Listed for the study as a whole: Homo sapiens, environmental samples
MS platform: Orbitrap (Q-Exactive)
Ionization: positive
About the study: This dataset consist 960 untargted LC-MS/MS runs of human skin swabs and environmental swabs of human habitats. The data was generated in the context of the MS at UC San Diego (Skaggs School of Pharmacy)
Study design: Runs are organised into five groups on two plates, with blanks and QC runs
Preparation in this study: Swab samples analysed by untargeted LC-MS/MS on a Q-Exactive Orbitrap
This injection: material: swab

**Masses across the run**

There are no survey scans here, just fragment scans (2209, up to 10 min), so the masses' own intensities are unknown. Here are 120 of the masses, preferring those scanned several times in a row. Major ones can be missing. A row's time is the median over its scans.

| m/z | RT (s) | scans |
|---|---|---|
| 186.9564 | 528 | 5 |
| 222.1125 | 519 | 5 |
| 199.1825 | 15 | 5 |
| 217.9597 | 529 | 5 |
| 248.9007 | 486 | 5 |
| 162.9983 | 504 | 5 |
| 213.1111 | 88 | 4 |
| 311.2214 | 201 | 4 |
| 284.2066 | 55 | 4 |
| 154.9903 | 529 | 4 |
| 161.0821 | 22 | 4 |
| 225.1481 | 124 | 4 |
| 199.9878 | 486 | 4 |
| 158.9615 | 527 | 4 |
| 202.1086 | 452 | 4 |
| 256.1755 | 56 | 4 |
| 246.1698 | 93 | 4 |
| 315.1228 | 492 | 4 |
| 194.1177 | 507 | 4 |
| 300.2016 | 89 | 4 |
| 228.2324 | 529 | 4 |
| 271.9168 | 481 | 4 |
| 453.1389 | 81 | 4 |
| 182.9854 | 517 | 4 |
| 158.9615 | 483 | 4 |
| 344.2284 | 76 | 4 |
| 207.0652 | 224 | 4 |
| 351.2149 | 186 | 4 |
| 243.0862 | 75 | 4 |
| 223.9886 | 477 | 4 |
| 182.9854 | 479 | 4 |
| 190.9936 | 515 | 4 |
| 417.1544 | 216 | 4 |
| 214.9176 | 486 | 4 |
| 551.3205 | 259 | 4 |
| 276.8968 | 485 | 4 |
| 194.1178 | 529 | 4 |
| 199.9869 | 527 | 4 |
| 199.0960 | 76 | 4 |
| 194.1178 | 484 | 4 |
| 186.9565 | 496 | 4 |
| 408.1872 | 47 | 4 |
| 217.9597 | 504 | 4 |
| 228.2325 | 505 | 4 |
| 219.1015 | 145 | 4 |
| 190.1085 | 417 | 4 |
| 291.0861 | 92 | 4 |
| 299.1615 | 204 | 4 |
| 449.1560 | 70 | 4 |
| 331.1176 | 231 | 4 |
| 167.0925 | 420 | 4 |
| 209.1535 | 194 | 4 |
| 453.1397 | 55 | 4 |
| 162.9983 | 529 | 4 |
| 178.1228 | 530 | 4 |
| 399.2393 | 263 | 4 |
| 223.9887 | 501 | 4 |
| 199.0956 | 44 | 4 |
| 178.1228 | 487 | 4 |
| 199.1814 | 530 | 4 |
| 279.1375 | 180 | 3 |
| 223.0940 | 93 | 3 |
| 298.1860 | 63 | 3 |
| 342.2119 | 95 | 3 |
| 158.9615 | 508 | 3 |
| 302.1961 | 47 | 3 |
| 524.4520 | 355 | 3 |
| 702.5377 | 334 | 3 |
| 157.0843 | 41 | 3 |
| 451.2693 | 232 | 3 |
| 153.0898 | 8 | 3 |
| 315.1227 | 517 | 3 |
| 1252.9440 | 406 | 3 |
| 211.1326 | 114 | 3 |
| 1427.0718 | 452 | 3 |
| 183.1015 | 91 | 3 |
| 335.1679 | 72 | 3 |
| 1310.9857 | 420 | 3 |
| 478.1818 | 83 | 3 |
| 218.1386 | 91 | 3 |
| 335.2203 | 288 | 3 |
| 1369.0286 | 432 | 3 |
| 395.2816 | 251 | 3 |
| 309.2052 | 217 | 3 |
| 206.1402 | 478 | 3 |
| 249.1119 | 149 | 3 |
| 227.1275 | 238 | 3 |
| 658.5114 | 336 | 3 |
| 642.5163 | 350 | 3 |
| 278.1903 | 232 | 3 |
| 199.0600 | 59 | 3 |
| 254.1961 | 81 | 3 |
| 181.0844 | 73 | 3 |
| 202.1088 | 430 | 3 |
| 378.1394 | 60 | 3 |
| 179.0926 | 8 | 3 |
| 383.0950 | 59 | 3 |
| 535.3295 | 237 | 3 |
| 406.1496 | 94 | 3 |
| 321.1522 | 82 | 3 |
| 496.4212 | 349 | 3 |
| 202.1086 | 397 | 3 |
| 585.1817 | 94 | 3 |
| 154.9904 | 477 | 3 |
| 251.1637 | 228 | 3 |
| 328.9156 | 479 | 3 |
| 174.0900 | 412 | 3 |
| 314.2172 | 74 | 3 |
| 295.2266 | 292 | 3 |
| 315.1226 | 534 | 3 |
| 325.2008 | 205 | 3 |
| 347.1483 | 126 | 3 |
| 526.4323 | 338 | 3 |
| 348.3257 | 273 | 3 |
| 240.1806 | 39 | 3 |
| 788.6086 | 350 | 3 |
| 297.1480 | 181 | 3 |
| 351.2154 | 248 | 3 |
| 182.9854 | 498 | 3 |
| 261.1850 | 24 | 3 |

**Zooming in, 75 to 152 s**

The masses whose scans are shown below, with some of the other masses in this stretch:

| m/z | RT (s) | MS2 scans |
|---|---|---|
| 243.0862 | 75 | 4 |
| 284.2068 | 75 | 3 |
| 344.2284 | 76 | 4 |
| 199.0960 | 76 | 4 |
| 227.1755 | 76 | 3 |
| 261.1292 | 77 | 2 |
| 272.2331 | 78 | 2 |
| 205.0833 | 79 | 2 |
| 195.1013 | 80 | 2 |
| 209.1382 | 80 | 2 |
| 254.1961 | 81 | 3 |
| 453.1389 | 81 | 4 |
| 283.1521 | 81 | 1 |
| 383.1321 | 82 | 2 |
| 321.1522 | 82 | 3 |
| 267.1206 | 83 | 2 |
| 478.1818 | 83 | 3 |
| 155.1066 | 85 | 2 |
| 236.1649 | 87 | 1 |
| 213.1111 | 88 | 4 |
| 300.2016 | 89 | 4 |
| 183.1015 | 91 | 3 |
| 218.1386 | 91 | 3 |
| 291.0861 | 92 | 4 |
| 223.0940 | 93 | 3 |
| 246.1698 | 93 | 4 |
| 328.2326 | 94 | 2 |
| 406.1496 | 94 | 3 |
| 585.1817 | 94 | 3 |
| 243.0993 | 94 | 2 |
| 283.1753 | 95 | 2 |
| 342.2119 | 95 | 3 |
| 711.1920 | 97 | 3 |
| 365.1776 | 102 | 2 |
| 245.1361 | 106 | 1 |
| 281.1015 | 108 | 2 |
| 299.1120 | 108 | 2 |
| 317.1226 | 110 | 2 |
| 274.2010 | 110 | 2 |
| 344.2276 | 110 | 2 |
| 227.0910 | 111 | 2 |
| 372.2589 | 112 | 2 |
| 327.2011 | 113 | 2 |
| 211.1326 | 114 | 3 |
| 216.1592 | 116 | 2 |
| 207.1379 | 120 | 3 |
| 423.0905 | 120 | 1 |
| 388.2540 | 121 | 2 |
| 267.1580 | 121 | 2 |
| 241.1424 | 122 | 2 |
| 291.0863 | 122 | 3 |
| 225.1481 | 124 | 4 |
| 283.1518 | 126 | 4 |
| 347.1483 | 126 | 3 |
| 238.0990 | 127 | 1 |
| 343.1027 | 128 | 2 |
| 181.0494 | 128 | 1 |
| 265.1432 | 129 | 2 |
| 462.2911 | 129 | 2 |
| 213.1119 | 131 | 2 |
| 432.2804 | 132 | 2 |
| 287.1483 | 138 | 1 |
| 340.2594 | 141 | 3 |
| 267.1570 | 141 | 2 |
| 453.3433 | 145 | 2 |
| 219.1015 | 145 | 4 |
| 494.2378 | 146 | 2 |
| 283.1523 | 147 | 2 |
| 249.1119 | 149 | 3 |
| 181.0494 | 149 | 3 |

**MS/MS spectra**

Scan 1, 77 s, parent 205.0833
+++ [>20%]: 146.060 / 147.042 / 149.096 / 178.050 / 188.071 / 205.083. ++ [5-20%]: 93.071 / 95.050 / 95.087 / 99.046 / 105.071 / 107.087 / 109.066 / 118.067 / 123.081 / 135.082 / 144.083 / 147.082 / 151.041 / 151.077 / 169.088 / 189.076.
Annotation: Best ion formula, uncertain: C10H14NaO3+. This scan alone may not settle the call.

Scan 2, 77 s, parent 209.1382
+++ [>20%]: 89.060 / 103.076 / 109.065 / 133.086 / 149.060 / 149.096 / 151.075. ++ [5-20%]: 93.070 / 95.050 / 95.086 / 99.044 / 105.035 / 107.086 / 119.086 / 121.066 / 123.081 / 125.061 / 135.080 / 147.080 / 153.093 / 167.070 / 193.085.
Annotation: [M+H]+ of C9H20O5; best candidate, uncertain: COCCOCCOCCOCCO. Estimated probability 0.54.
Candidates for C9H20O5 [M+H]+, with the chance of each:
COCCOCCOCCOCCO: 54%
something else: 46%
Peak formulas, by exact mass:
m/z 89.060 C4H9O2+
m/z 93.070 C7H9+
m/z 95.050 C6H7O+
m/z 95.086 C7H11+
m/z 99.044 C5H7O2+
m/z 103.076 C5H11O2+
m/z 107.086 C8H11+
m/z 109.065 C7H9O+
m/z 119.086 C9H11+
m/z 133.086 C6H13O3+

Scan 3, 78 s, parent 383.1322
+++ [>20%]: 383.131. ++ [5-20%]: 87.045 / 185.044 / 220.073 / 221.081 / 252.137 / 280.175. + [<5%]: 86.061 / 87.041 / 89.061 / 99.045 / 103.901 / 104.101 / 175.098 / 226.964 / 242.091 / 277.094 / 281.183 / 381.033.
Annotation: Best ion formula, uncertain: C16H24NaO9+. This scan alone may not settle the call.

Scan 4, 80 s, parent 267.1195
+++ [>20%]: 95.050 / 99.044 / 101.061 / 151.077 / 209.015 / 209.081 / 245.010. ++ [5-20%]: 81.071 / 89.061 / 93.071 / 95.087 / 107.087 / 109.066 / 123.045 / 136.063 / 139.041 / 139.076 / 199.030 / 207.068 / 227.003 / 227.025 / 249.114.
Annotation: Small ions: 99.044 C5H7O2+. No confident formula. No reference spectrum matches.

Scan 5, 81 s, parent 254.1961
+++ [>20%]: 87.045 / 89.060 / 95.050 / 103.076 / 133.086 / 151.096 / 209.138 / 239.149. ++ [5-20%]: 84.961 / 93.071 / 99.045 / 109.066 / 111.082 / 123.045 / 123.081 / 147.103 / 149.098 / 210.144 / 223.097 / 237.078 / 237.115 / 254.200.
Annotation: Likely formula C11H24O5 ([M+NH4]+, ion C11H28NO5+). Estimated probability 0.76.
Peak formulas, by exact mass:
m/z 87.045 C4H7O2+
m/z 89.060 C4H9O2+
m/z 95.050 C6H7O+
m/z 103.076 C5H11O2+
m/z 133.086 C6H13O3+
m/z 151.096 C6H15O4+
m/z 209.138 C9H21O5+

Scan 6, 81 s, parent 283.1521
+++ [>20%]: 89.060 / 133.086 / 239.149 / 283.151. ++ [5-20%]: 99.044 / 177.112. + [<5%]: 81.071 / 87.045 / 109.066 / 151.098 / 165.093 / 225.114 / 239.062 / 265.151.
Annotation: Best ion formula, uncertain: C13H24NaO5+. This scan alone may not settle the call. Estimated probability 0.85.
Peak formulas, by exact mass:
m/z 89.060 C4H9O2+
m/z 99.044 C5H7O2+
m/z 133.086 C6H13O3+
m/z 177.112 C8H17O4+
m/z 283.151 C13H24NaO5+ precursor

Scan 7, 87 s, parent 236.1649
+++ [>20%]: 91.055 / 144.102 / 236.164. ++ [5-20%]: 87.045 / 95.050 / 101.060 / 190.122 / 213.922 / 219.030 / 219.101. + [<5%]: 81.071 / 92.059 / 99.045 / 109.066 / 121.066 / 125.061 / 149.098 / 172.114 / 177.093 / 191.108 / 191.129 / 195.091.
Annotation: Ion formula C14H22NO2+; adduct and structure open. Estimated probability 0.99.
Peak formulas, by exact mass:
m/z 87.045 C4H7O2+
m/z 91.055 C7H7+
m/z 95.050 C6H7O+
m/z 101.060 C5H9O2+
m/z 144.102 C7H14NO2+
m/z 190.122 C12H16NO+
m/z 236.164 C14H22NO2+ precursor

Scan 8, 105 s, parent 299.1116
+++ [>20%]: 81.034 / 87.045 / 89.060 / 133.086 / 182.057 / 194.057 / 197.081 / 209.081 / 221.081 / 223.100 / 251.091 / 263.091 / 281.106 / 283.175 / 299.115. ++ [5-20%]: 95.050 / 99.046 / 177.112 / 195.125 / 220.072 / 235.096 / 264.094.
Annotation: Best ion formula, uncertain: C14H19O7+. This scan alone may not settle the call. Estimated probability 0.81.
Peak formulas, by exact mass:
m/z 81.034 C5H5O+
m/z 87.045 C4H7O2+
m/z 89.060 C4H9O2+
m/z 95.050 C6H7O+
m/z 133.086 C6H13O3+
m/z 182.057 C9H10O4+•
m/z 194.057 C10H10O4+•
m/z 197.081 C10H13O4+
m/z 209.081 C11H13O4+
m/z 220.072 C12H12O4+•
m/z 221.081 C12H13O4+
m/z 235.096 C13H15O4+
m/z 251.091 C13H15O5+
m/z 263.091 C14H15O5+
m/z 299.115 C14H19O7+ precursor

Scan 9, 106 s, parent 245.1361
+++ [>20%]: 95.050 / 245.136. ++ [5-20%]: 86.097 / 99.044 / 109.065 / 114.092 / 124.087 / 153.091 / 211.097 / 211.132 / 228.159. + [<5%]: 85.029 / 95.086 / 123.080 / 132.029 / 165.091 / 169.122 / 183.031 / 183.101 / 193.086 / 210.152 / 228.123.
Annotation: Small ions: 124.087 C6H10N3+, 114.092 C6H12NO+, 95.086 C7H11+, 86.097 C5H12N+. No confident formula. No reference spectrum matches.

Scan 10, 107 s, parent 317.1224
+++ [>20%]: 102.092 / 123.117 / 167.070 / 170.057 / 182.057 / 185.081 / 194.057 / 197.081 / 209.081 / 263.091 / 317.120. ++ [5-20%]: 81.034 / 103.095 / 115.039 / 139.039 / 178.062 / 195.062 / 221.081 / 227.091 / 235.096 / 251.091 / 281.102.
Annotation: Likely formula C14H20O8 ([M+H]+, ion C14H21O8+). Estimated probability 0.95.
Peak formulas, by exact mass:
m/z 81.034 C5H5O+
m/z 115.039 C5H7O3+
m/z 123.117 C9H15+
m/z 139.039 C7H7O3+
m/z 167.070 C9H11O3+
m/z 170.057 C8H10O4+•
m/z 178.062 C10H10O3+•
m/z 182.057 C9H10O4+•
m/z 185.081 C9H13O4+
m/z 194.057 C10H10O4+•
m/z 197.081 C10H13O4+
m/z 209.081 C11H13O4+
m/z 221.081 C12H13O4+
m/z 227.091 C11H15O5+
m/z 235.096 C13H15O4+
m/z 251.091 C13H15O5+
m/z 263.091 C14H15O5+
m/z 281.102 C14H17O6+
m/z 317.120 C14H21O8+ precursor

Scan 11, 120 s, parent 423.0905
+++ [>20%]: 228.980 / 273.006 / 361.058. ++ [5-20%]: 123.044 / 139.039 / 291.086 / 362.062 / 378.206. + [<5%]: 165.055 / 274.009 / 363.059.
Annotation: Small ions: 139.039 C7H7O3+, 123.044 C7H7O2+. No confident formula. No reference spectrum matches.

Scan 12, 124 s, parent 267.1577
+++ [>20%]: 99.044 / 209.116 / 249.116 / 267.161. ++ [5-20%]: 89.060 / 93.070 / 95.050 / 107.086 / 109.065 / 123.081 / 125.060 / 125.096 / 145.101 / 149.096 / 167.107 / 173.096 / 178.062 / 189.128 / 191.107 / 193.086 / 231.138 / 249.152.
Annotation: Neutral losses: 2 H2O to 231.138. Small ions: 149.096 C10H13O+, 145.101 C11H13+, 125.096 C8H13O+, 125.060 C7H9O2+, 109.065 C7H9O+, 107.086 C8H11+, 99.044 C5H7O2+, 95.050 C6H7O+, 93.070 C7H9+, 89.060 C4H9O2+. No confident formula. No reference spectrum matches.

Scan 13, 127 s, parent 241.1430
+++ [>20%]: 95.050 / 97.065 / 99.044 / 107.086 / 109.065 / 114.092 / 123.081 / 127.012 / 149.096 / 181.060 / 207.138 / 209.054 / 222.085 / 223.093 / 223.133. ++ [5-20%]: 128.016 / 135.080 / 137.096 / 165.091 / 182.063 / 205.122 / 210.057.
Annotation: Ion formula C13H21O4+; adduct and structure open. This scan alone may not settle the call. Estimated probability 0.97.
Candidates for C13H20O4 [M+H]+, with the chance of each:
tridecane-2,5,8,11-tetrone, CCC(=O)CCC(=O)CCC(=O)CCC(C)=O: 9%
tridecane-2,5,8,12-tetrone, CC(=O)CCCC(=O)CCC(=O)CCC(C)=O: 5%
tridecane-2,5,9,12-tetrone, CC(=O)CCC(=O)CCCC(=O)CCC(C)=O: 5%
something else: 81%
Peak formulas, by exact mass:
m/z 95.050 C6H7O+
m/z 97.065 C6H9O+
m/z 99.044 C5H7O2+
m/z 107.086 C8H11+
m/z 109.065 C7H9O+
m/z 135.080 C9H11O+
m/z 137.096 C9H13O+
m/z 149.096 C10H13O+
m/z 165.091 C10H13O2+
m/z 205.122 C13H17O2+
m/z 223.133 C13H19O3+

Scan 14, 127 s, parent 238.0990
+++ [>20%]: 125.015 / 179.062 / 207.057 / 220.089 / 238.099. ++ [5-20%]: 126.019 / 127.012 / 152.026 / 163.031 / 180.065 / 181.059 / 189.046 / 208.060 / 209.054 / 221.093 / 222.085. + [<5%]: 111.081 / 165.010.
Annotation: Best structure, with high confidence: Ketamine, CNC1(c2ccccc2Cl)CCCCC1=O (C13H16ClNO, [M+H]+). Estimated probability 0.94. Likely class: Benzene and substituted derivatives.
Candidates for C13H16ClNO [M+H]+, with the chance of each:
Ketamine, CNC1(c2ccccc2Cl)CCCCC1=O: 94%
something else: 6%
Peak formulas, by exact mass:
m/z 111.081 C7H11O+
m/z 125.015 C7H6Cl+ chlorobenzyl
m/z 152.026 C8H7ClN+
m/z 163.031 C10H8Cl+
m/z 165.010 C9H6ClO+
m/z 179.062 C11H12Cl+
m/z 189.046 C12H10Cl+
m/z 207.057 C12H12ClO+
m/z 220.089 C13H15ClN+
m/z 238.099 C13H17ClNO+ precursor

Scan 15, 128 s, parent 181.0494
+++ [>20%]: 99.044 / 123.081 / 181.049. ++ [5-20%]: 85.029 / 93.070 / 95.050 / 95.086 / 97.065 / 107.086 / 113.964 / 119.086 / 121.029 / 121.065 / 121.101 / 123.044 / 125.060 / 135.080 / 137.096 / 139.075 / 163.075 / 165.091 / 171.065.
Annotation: Ion formula C9H9O4+; adduct and structure open.

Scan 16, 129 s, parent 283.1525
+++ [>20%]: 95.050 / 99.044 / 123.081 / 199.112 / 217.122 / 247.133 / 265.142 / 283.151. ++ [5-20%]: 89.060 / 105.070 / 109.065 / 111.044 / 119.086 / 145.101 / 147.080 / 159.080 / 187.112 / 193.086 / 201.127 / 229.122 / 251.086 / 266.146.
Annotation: Neutral losses: H2O to 265.142, 2 H2O to 247.133, 3 H2O to 229.122. Candidate ion formulas, none certain: C15H23O5+ 0.90. Assuming C15H23O5+: fragment formulas: 265.142 C15H21O4+, 247.133 C15H19O3+, 229.122 C15H17O2+, 217.122 C14H17O2+, 201.127 C14H17O+, 199.112 C14H15O+, 193.086 C11H13O3+, 187.112 C13H15O+, 147.080 C10H11O+, 145.101 C11H13+, 119.086 C9H11+, 111.044 C6H7O2+, 109.065 C7H9O+, 105.070 C8H9+, 99.044 C5H7O2+, 95.050 C6H7O+, 89.060 C4H9O2+. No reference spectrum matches.

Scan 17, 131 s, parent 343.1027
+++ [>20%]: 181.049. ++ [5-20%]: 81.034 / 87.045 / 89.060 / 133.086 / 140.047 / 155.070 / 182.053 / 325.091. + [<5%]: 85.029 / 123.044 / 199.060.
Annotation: Tentatively COc1cc(C(=O)OCC2OC(O)C(O)C(O)C2O)cc(OC)c1O or a related isomer (C15H20O10, [M+H-H2O]+). Estimated probability 0.51.
Candidates for C15H20O10 [M+H-H2O]+, with the chance of each:
COc1cc(C(=O)OCC2OC(O)C(O)C(O)C2O)cc(OC)c1O: 38%
Benzoic acid + 1O, 2MeO, O-Hex, COc1cc(C(=O)OC2OC(CO)C(O)C(O)C2O)cc(OC)c1O: 9%
something else: 53%
Peak formulas, by exact mass:
m/z 81.034 C5H5O+
m/z 85.029 C4H5O2+
m/z 87.045 C4H7O2+
m/z 89.060 C4H9O2+
m/z 123.044 C7H7O2+
m/z 133.086 C6H13O3+
m/z 155.070 C8H11O3+
m/z 181.049 C9H9O4+
m/z 199.060 C9H11O5+
m/z 325.091 C15H17O8+

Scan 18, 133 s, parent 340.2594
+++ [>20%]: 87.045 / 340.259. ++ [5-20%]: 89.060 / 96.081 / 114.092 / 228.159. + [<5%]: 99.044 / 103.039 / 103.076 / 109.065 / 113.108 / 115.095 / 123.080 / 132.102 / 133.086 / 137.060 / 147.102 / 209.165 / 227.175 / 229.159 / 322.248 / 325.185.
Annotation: Likely formula C18H33N3O3 ([M+H]+, ion C18H34N3O3+). Estimated probability 0.81.
Candidates, with the chance of each:
O=C1CCCCCNC(=O)CCCCCNC(=O)CCCCCN1 as [M+H]+: 37%
6-[6-(6-aminohexanoylamino)hexanoylamino]hexanoic acid, NCCCCCC(=O)NCCCCCC(=O)NCCCCCC(=O)O as [M+H-H2O]+: 8%
something else: 55%
Peak formulas, by exact mass:
m/z 87.045 C4H7O2+
m/z 96.081 C6H10N+
m/z 99.044 C5H7O2+
m/z 103.039 C4H7O3+
m/z 103.076 C5H11O2+
m/z 109.065 C7H9O+
m/z 113.108 C6H13N2+
m/z 114.092 C6H12NO+
m/z 132.102 C6H14NO2+
m/z 137.060 C8H9O2+
m/z 147.102 C7H15O3+
m/z 209.165 C12H21N2O+
m/z 227.175 C12H23N2O2+
m/z 228.159 C12H22NO3+
m/z 229.159 C16H21O+
m/z 322.248 C18H32N3O2+
m/z 340.259 C18H34N3O3+ precursor

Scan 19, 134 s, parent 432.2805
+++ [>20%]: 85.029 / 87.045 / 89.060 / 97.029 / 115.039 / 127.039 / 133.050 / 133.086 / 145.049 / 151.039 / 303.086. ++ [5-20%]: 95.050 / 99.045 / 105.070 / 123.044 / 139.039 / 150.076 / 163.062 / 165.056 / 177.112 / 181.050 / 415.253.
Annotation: [M+NH4]+ of C18H38O10; best candidate, uncertain: Nonaethylene glycol, OCCOCCOCCOCCOCCOCCOCCOCCOCCO. Estimated probability 0.68.
Candidates for C18H38O10 [M+NH4]+, with the chance of each:
Nonaethylene glycol, OCCOCCOCCOCCOCCOCCOCCOCCOCCO: 68%
something else: 32%
Peak formulas, by exact mass:
m/z 85.029 C4H5O2+
m/z 87.045 C4H7O2+
m/z 89.060 C4H9O2+
m/z 95.050 C6H7O+
m/z 97.029 C5H5O2+
m/z 99.045 C5H7O2+
m/z 105.070 C8H9+
m/z 115.039 C5H7O3+
m/z 123.044 C7H7O2+
m/z 127.039 C6H7O3+
m/z 133.050 C5H9O4+
m/z 133.086 C6H13O3+
m/z 139.039 C7H7O3+
m/z 145.049 C6H9O4+
m/z 150.076 C5H12NO4+
m/z 151.039 C8H7O3+
m/z 177.112 C8H17O4+
m/z 181.050 C9H9O4+
m/z 415.253 C18H39O10+

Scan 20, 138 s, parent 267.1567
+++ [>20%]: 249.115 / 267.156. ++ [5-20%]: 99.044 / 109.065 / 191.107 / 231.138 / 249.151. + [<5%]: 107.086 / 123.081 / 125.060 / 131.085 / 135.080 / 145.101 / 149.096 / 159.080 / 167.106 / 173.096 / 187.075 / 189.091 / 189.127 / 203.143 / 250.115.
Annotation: Best ion formula, uncertain: C13H24NaO4+. This spectrum alone may not be enough to confirm it. Estimated probability 0.70.
Candidates for C13H24O4 [M+Na]+, with the chance of each:
Brassylic acid, O=C(O)CCCCCCCCCCCC(=O)O: 23%
CC(C)C(O)C1(C)CCC(C(=O)O)C(C)(C)O1: 3%
something else: 74%
Peak formulas, by exact mass:
m/z 99.044 C5H7O2+
m/z 107.086 C8H11+
m/z 109.065 C7H9O+
m/z 125.060 C7H9O2+
m/z 131.085 C10H11+
m/z 135.080 C9H11O+
m/z 145.101 C11H13+
m/z 149.096 C10H13O+
m/z 167.106 C10H15O2+
m/z 189.127 C13H17O+
m/z 267.156 C13H24NaO4+ precursor

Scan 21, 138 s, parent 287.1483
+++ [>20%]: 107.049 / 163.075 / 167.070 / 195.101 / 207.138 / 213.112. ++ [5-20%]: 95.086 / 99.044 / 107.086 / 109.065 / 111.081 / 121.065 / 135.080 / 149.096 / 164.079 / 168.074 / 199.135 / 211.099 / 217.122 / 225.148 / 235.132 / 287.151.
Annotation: Likely formula C14H22O6 ([M+H]+, ion C14H23O6+). Estimated probability 0.85.
Candidates for C14H22O6 [M+H]+, with the chance of each:
COc1cc(CCCO)cc(OC)c1OC(CO)CO: 14%
something else: 86%
Peak formulas, by exact mass:
m/z 95.086 C7H11+
m/z 99.044 C5H7O2+
m/z 107.049 C7H7O+
m/z 107.086 C8H11+
m/z 109.065 C7H9O+
m/z 111.081 C7H11O+
m/z 121.065 C8H9O+
m/z 135.080 C9H11O+
m/z 149.096 C10H13O+
m/z 167.070 C9H11O3+
m/z 195.101 C11H15O3+
m/z 207.138 C13H19O2+
m/z 213.112 C11H17O4+
m/z 225.148 C13H21O3+
m/z 287.151 C14H23O6+ precursor

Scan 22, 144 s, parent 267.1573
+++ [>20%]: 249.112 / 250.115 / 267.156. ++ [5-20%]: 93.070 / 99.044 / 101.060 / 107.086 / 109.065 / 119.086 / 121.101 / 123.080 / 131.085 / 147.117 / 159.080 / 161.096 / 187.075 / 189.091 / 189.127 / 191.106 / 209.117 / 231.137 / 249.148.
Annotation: Small ions: 147.117 C11H15+, 131.085 C10H11+, 121.101 C9H13+, 119.086 C9H11+, 109.065 C7H9O+, 101.060 C5H9O2+, 99.044 C5H7O2+. No confident formula. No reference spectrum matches.

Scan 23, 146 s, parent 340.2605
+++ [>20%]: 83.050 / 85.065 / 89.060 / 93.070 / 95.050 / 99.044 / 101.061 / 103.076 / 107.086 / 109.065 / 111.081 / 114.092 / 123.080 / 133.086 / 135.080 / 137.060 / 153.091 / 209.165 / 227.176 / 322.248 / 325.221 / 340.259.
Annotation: Best ion formula, uncertain: C18H34N3O3+. This scan alone may not settle the call. Estimated probability 0.67.
Candidates, with the chance of each:
O=C1CCCCCNC(=O)CCCCCNC(=O)CCCCCN1 as [M+H]+: 33%
6-[6-(6-aminohexanoylamino)hexanoylamino]hexanoic acid, NCCCCCC(=O)NCCCCCC(=O)NCCCCCC(=O)O as [M+H-H2O]+: 3%
something else: 64%
Peak formulas, by exact mass:
m/z 83.050 C5H7O+
m/z 85.065 C5H9O+
m/z 93.070 C7H9+
m/z 95.050 C6H7O+
m/z 99.044 C5H7O2+
m/z 103.076 C5H11O2+
m/z 107.086 C8H11+
m/z 109.065 C7H9O+
m/z 111.081 C7H11O+
m/z 114.092 C6H12NO+
m/z 135.080 C9H11O+
m/z 137.060 C8H9O2+
m/z 153.091 C9H13O2+
m/z 209.165 C12H21N2O+
m/z 227.176 C12H23N2O2+
m/z 322.248 C18H32N3O2+
m/z 340.259 C18H34N3O3+ precursor

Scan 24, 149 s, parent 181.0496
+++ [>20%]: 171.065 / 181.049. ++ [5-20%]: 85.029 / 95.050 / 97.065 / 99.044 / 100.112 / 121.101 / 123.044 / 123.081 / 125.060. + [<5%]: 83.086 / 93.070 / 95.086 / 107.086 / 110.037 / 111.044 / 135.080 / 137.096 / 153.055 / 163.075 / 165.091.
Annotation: Ion formula C9H9O4+; adduct and structure open.

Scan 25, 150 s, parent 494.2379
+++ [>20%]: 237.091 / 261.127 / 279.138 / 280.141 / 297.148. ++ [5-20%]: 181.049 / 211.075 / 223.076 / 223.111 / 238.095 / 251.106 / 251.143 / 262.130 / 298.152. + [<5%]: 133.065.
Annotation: Ion formula C25H36NO9+; adduct and structure open. Estimated probability 1.00.
Peak formulas, by exact mass:
m/z 133.065 C9H9O+
m/z 181.049 C9H9O4+
m/z 211.075 C14H11O2+
m/z 223.076 C15H11O2+
m/z 223.111 C16H15O+
m/z 237.091 C16H13O2+
m/z 251.106 C17H15O2+
m/z 251.143 C18H19O+
m/z 261.127 C19H17O+
m/z 297.148 C19H21O3+

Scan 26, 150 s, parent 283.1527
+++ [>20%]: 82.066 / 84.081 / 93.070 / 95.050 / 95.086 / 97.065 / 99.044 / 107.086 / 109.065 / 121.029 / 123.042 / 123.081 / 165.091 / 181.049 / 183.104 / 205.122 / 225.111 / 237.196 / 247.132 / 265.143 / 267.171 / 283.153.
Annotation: Neutral losses: H2O to 265.143, 2 H2O to 247.132. Small ions: 109.065 C7H9O+, 107.086 C8H11+, 99.044 C5H7O2+, 97.065 C6H9O+, 95.086 C7H11+, 95.050 C6H7O+, 93.070 C7H9+, 84.081 C5H10N+, 82.066 C5H8N+. No confident formula. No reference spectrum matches.

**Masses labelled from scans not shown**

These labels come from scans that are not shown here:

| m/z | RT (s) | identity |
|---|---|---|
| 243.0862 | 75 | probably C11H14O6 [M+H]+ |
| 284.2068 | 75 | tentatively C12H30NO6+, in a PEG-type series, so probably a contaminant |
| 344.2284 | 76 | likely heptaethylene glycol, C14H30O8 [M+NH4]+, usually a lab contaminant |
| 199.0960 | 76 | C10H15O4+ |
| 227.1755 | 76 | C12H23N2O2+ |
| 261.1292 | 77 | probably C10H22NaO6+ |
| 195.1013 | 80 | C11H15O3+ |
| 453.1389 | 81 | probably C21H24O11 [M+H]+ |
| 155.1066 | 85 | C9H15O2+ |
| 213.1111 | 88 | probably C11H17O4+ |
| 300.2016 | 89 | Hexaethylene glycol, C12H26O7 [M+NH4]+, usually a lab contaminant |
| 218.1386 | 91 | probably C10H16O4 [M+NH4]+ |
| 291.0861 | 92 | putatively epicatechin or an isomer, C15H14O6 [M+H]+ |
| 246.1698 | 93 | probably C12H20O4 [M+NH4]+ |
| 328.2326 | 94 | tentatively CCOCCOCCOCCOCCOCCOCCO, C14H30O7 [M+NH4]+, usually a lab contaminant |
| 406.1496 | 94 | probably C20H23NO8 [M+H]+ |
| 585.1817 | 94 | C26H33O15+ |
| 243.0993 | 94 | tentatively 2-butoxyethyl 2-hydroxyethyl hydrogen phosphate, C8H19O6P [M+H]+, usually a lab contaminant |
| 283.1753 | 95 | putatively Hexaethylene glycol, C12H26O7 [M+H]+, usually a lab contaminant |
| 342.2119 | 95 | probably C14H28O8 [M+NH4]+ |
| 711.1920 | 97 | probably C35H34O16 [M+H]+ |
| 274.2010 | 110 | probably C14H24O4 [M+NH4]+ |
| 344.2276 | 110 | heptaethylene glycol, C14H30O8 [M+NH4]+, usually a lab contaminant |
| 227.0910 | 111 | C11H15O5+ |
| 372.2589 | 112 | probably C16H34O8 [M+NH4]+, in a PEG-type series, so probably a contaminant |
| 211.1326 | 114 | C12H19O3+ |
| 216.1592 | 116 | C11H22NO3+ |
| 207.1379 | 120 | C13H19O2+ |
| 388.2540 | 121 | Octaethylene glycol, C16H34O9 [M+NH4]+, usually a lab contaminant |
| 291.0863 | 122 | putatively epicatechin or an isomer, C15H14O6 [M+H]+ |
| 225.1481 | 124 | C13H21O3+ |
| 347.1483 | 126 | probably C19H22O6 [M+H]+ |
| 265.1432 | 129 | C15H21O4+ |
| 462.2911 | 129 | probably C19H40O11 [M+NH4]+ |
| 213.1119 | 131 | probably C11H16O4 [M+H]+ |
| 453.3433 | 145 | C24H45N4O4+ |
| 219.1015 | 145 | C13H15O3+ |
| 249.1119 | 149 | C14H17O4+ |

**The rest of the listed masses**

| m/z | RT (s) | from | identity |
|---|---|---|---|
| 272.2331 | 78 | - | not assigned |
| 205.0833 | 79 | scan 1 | tentatively C10H14NaO3+ |
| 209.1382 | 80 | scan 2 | tentatively COCCOCCOCCOCCO, C9H20O5 [M+H]+, usually a lab contaminant |
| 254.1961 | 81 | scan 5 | probably C11H24O5 [M+NH4]+ |
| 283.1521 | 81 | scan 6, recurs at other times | tentatively C13H24NaO5+ (perhaps background, or a peak's tail) |
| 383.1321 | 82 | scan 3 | tentatively C16H24NaO9+ |
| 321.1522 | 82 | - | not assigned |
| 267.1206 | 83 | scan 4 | not assigned |
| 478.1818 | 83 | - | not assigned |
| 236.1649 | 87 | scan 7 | C14H22NO2+ |
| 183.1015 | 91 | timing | probably [M+H-H2O]+ of the molecule that gives 218.1386 (C10H16O4) |
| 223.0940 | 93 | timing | probably [M+Na]+ of the molecule that gives 218.1386 (C10H16O4) |
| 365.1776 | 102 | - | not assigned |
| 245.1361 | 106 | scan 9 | not assigned |
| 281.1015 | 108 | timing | probably [M+H-2H2O]+ of the molecule that gives 317.1226 (C14H20O8) |
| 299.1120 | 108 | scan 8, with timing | probably [M+H-H2O]+ of the molecule that gives 317.1226 (C14H20O8) |
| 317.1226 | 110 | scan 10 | probably C14H20O8 [M+H]+ |
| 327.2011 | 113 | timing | probably [M+H]+ of the molecule that gives 344.2276 (heptaethylene glycol), usually a lab contaminant |
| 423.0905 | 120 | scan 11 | not assigned |
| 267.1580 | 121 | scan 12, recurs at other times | not assigned (perhaps background, or a peak's tail) |
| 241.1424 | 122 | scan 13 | probably C13H21O4+ |
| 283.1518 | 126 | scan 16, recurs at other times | not assigned (perhaps background, or a peak's tail) |
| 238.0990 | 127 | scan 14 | Ketamine, C13H16ClNO [M+H]+ |
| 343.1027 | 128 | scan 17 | tentatively COc1cc(C(=O)OCC2OC(O)C(O)C(O)C2O)cc(OC)c1O or an isomer, C15H20O10 [M+H-H2O]+ |
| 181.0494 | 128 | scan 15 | probably C9H9O4+ |
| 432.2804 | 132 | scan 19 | tentatively Nonaethylene glycol, C18H38O10 [M+NH4]+, usually a lab contaminant |
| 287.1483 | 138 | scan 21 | probably C14H22O6 [M+H]+ |
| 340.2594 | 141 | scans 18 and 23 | probably C18H33N3O3 [M+H]+ |
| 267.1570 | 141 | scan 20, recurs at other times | tentatively C13H24NaO4+ (perhaps background, or a peak's tail) |
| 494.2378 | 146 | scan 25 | C25H36NO9+ |
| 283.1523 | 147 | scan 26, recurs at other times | not assigned (perhaps background, or a peak's tail) |
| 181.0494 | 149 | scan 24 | probably C9H9O4+ |

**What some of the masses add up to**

- At 91 s, 3 masses probably come from one molecule, C10H16O4: 218.1386 [M+NH4]+, 223.0940 [M+Na]+ and 183.1015 [M+H-H2O]+.
- At 110 s, 3 masses probably come from one molecule, C14H20O8: 317.1226 [M+H]+, 299.1120 [M+H-H2O]+ and 281.1015 [M+H-2H2O]+.
- At 110 s, 2 masses probably come from one molecule, heptaethylene glycol (C14H30O8), usually a lab contaminant: 344.2276 [M+NH4]+ and 327.2011 [M+H]+.